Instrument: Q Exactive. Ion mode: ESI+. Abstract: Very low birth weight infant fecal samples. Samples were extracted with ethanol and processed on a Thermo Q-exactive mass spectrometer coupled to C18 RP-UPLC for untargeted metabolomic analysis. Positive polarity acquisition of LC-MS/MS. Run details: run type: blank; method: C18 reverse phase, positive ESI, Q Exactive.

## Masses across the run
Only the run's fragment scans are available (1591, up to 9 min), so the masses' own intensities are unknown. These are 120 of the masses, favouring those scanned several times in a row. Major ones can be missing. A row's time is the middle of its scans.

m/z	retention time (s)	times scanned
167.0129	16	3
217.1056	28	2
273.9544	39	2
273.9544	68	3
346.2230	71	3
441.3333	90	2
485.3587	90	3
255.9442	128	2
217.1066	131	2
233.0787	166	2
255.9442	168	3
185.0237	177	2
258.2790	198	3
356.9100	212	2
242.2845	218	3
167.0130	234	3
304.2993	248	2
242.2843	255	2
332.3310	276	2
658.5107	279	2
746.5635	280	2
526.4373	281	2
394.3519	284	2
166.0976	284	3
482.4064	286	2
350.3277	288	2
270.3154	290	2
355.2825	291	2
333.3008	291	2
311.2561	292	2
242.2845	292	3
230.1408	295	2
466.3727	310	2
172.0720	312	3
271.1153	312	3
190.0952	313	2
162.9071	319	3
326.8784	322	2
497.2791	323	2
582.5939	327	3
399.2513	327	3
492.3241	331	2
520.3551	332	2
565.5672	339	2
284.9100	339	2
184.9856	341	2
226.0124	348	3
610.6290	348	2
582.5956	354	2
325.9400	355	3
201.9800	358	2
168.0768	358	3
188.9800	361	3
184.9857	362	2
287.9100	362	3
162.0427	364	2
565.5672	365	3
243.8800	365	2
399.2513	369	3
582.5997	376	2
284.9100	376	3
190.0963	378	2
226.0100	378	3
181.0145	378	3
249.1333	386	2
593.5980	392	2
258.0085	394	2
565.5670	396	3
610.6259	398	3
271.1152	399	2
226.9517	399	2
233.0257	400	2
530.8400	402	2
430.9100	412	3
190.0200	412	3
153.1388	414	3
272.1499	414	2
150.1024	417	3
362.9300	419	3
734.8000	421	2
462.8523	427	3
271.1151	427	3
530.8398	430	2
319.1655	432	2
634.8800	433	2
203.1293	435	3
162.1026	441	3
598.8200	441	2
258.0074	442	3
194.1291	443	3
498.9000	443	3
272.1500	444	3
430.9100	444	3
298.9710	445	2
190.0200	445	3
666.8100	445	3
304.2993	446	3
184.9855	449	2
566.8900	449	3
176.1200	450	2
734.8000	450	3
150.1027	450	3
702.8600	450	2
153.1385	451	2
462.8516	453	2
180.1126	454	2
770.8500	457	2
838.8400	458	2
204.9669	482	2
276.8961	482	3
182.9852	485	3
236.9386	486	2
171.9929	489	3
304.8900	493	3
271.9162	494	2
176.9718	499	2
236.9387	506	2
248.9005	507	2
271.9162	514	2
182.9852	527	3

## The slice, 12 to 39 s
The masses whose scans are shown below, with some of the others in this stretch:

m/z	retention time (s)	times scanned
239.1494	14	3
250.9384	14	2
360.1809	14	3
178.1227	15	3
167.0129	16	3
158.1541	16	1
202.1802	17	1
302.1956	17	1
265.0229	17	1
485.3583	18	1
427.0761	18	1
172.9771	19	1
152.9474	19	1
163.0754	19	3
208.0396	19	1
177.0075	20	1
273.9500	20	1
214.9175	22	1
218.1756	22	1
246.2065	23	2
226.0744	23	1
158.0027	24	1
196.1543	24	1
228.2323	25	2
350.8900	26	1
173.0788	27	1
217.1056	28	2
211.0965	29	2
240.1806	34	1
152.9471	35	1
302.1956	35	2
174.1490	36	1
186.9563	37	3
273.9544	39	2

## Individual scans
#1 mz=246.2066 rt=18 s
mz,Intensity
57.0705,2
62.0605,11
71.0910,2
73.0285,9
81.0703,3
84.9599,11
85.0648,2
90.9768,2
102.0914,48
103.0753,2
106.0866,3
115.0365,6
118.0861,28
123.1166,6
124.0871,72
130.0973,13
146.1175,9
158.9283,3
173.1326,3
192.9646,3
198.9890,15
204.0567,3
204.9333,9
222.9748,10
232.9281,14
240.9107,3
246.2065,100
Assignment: Best ion formula, uncertain: C13H28NO3+. This scan alone may not settle the call.

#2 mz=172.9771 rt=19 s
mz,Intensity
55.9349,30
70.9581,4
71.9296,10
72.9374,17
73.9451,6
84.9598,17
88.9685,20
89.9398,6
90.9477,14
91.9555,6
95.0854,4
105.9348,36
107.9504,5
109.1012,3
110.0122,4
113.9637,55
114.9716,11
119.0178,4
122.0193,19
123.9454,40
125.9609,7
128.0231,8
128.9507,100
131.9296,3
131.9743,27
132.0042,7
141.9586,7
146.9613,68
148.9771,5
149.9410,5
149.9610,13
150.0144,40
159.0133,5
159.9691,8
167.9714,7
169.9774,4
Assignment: Reads as inorganic or metal-containing ion.

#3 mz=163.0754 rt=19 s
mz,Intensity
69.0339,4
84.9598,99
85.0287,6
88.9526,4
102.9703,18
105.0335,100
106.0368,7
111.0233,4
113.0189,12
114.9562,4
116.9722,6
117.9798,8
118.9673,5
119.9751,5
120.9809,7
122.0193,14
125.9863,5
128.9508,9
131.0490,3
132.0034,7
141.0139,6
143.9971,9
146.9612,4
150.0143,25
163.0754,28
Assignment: Ion formula C10H11O2+; adduct and structure open. May be an in-source fragment. Much of the strong signal is not assigned to this ion.

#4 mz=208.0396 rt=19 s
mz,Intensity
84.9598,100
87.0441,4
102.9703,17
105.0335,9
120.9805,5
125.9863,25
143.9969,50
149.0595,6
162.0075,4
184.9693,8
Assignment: Reads as inorganic or metal-containing ion.

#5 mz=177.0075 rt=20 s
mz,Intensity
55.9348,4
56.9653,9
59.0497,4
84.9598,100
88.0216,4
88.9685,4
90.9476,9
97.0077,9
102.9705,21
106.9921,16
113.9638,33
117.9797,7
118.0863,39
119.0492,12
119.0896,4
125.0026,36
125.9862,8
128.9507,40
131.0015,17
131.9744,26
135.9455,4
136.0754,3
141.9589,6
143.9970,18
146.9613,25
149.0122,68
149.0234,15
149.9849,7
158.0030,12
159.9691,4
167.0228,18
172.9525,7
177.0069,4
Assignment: Reads as metal adduct ion.

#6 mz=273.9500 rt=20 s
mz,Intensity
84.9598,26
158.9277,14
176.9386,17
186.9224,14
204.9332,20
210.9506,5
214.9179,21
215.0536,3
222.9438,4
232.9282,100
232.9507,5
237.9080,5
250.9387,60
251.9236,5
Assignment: Reads as inorganic or metal-containing ion.

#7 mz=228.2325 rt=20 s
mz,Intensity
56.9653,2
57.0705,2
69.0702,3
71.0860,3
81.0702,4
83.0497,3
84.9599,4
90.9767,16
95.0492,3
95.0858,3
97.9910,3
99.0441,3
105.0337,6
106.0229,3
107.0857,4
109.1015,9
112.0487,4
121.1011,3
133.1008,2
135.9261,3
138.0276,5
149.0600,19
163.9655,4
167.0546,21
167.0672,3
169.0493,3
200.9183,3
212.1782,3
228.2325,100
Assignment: Best ion formula, uncertain: C14H30NO+. This scan alone may not settle the call.

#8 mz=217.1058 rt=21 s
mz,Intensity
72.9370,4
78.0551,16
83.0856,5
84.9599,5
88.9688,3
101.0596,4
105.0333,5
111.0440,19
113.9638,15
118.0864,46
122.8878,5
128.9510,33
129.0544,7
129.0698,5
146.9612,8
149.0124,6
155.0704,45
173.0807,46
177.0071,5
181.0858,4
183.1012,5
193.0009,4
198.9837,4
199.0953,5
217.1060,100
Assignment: Best ion formula, uncertain: C9H14N4NaO+.

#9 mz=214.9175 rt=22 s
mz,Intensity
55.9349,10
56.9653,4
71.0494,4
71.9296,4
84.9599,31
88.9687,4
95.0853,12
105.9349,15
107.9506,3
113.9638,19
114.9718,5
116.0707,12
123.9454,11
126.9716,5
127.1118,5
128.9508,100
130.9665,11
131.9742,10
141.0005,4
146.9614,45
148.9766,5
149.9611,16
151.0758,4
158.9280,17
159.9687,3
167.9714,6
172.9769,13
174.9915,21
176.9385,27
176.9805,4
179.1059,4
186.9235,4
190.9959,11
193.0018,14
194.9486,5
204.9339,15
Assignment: Reads as inorganic or metal-containing ion.

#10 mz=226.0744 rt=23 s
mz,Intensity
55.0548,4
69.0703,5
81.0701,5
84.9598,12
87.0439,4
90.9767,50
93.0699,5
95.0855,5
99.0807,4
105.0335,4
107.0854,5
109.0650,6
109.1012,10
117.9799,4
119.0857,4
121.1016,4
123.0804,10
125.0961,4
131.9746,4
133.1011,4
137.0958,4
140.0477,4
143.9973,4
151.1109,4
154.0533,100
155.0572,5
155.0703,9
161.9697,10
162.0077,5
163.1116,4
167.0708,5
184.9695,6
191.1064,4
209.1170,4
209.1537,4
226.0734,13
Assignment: Best ion formula, uncertain: C7H16NO5S+. Another ion of the same compound would help confirm this.
Peak assignments:
- 69.0703 C5H9+ loss of C2H7NO5S
- 81.0701 C6H9+
- 93.0699 C7H9+
- 95.0855 C7H11+
- 105.0335 C7H5O+
- 109.0650 C7H9O+
- 154.0533 C4H12NO3S+ loss of C3H4O2
- 226.0734 C7H16NO5S+ precursor

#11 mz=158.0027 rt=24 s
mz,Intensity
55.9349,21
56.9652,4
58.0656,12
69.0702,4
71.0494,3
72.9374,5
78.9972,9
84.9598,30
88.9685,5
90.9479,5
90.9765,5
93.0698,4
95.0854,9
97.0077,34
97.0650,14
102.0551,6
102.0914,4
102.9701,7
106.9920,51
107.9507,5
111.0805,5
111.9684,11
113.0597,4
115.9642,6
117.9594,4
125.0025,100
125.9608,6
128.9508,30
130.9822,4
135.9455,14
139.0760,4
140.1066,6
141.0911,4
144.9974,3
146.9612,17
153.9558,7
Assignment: No confident match or formula.

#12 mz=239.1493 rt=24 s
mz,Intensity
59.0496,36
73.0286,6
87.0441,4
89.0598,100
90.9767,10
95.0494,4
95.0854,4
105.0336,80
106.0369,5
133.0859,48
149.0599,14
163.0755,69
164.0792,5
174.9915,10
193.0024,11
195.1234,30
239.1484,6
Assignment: [M+H]+ of C10H22O6; a weak lead is pentaethylene glycol, OCCOCCOCCOCCOCCO or something close to it. Likely class: Organooxygen compounds.
Chance of each structure for C10H22O6 [M+H]+:
- pentaethylene glycol, OCCOCCOCCOCCOCCO (27%)
- not listed (73%)
Peak assignments:
- 59.0496 C3H7O+ loss of C7H16O5
- 73.0286 C3H5O2+
- 89.0598 C4H9O2+ loss of C6H14O4
- 95.0494 C6H7O+
- 105.0336 C7H5O+
- 133.0859 C6H13O3+ loss of C4H10O3
- 195.1234 C8H19O5+ loss of C2H4O
- 239.1484 C10H23O6+ precursor

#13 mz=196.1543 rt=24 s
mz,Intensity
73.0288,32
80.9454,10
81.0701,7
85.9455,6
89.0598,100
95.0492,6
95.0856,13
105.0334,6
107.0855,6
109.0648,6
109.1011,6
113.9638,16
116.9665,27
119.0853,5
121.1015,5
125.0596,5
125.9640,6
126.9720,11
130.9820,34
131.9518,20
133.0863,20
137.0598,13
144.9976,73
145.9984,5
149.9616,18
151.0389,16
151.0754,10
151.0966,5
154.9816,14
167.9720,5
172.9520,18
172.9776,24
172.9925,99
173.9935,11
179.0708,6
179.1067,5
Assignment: [M+NH4]+ of C8H18O4; best candidate, uncertain: 2-[2-(2-Ethoxyethoxy)ethoxy]ethanol, CCOCCOCCOCCO. Much of the strong signal is not assigned to this ion.

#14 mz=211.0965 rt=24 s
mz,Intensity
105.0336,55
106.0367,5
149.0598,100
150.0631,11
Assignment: [M+H]+ of C11H14O4; a weak lead is 2-(2-Hydroxyethoxy)ethyl benzoate, O=C(OCCOCCO)c1ccccc1 or something close to it. Likely class: Benzene and substituted derivatives.
Chance of each structure for C11H14O4 [M+H]+:
- 2-(2-Hydroxyethoxy)ethyl benzoate, O=C(OCCOCCO)c1ccccc1 (44%)
- not listed (56%)
Peak assignments:
- 105.0336 C7H5O+ loss of C4H10O3
- 149.0598 C9H9O2+ loss of C2H6O2

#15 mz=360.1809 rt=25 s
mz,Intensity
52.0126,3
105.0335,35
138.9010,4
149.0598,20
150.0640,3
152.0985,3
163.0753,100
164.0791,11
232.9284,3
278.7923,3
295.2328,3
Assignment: [M+NH4]+ of C20H22O5; best candidate, uncertain: Di(propylene glycol) dibenzoate, CC(COCC(C)OC(=O)c1ccccc1)OC(=O)c1ccccc1. Likely class: Benzene and substituted derivatives.
Chance of each structure for C20H22O5 [M+NH4]+:
- Di(propylene glycol) dibenzoate, CC(COCC(C)OC(=O)c1ccccc1)OC(=O)c1ccccc1 (61%)
- 2-(2-benzoyloxypropoxy)propyl benzoate, CC(COC(=O)c1ccccc1)OCC(C)OC(=O)c1ccccc1 (14%)
- 2-(1-benzoyloxypropan-2-yloxy)propyl benzoate, CC(COC(=O)c1ccccc1)OC(C)COC(=O)c1ccccc1 (6%)
- 3-(3-benzoyloxypropoxy)propyl benzoate, O=C(OCCCOCCCOC(=O)c1ccccc1)c1ccccc1 (4%)
- not listed (15%)
Peak assignments:
- 105.0335 C7H5O+
- 149.0598 C9H9O2+
- 163.0753 C10H11O2+ loss of C10H15NO3

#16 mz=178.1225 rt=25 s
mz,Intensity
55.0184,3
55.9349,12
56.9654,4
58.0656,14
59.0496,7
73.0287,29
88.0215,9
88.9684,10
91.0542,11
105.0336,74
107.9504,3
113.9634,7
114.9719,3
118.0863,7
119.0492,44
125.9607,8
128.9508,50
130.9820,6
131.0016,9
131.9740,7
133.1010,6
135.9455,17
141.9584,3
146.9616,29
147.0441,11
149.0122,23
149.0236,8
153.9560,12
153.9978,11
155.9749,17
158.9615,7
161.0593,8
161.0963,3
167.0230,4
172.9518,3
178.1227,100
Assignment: [M]+ of C11H16NO; best candidate, uncertain: trimethyl(phenacyl)azanium, C[N+](C)(C)CC(=O)c1ccccc1.

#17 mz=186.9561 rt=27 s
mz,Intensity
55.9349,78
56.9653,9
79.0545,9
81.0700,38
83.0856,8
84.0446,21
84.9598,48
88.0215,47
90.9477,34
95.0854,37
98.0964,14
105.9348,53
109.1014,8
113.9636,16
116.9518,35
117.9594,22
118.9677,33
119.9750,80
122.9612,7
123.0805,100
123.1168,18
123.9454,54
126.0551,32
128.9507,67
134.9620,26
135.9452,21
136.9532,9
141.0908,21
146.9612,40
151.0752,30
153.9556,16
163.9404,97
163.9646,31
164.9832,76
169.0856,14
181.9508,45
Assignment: Reads as inorganic or metal-containing ion.

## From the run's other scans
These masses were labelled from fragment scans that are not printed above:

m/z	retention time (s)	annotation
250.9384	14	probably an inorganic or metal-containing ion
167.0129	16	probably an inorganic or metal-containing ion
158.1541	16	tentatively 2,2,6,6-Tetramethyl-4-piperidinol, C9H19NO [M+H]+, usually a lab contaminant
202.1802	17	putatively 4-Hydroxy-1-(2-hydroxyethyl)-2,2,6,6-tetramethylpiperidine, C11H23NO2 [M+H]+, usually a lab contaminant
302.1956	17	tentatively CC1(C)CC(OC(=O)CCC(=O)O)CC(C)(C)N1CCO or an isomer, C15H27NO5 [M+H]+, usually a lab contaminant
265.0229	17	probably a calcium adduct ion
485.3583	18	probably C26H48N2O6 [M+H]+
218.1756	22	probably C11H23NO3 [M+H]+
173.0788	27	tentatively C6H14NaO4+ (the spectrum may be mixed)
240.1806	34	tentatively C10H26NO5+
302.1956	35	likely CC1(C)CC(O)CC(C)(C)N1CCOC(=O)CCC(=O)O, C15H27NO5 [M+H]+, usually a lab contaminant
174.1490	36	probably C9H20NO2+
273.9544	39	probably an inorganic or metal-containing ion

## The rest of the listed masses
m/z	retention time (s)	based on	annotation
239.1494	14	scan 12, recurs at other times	tentatively pentaethylene glycol or an isomer, C10H22O6 [M+H]+, usually a lab contaminant (perhaps background, or a peak's tail)
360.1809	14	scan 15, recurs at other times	tentatively Di(propylene glycol) dibenzoate, C20H22O5 [M+NH4]+, usually a lab contaminant (perhaps background, or a peak's tail)
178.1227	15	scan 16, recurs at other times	tentatively trimethyl(phenacyl)azanium, C11H16NO [M]+ (perhaps background, or a peak's tail)
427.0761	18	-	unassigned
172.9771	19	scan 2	probably an inorganic or metal-containing ion
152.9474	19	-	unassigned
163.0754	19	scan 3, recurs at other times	probably C10H11O2+ (the spectrum may be mixed) (perhaps background, or a peak's tail)
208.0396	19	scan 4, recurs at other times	probably an inorganic or metal-containing ion (perhaps background, or a peak's tail)
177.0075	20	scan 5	probably a metal adduct ion
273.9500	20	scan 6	probably an inorganic or metal-containing ion
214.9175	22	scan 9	probably an inorganic or metal-containing ion
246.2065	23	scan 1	tentatively C13H28NO3+
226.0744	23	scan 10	tentatively C7H16NO5S+
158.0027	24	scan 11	unassigned
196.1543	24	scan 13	tentatively 2-[2-(2-Ethoxyethoxy)ethoxy]ethanol, C8H18O4 [M+NH4]+ (the spectrum may be mixed), usually a lab contaminant
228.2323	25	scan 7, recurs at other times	tentatively C14H30NO+ (perhaps background, or a peak's tail)
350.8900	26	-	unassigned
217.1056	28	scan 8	tentatively C9H14N4NaO+
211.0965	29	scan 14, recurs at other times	tentatively 2-(2-Hydroxyethoxy)ethyl benzoate or an isomer, C11H14O4 [M+H]+, usually a lab contaminant (perhaps background, or a peak's tail)
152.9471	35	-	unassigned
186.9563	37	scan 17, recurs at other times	probably an inorganic or metal-containing ion (perhaps background, or a peak's tail)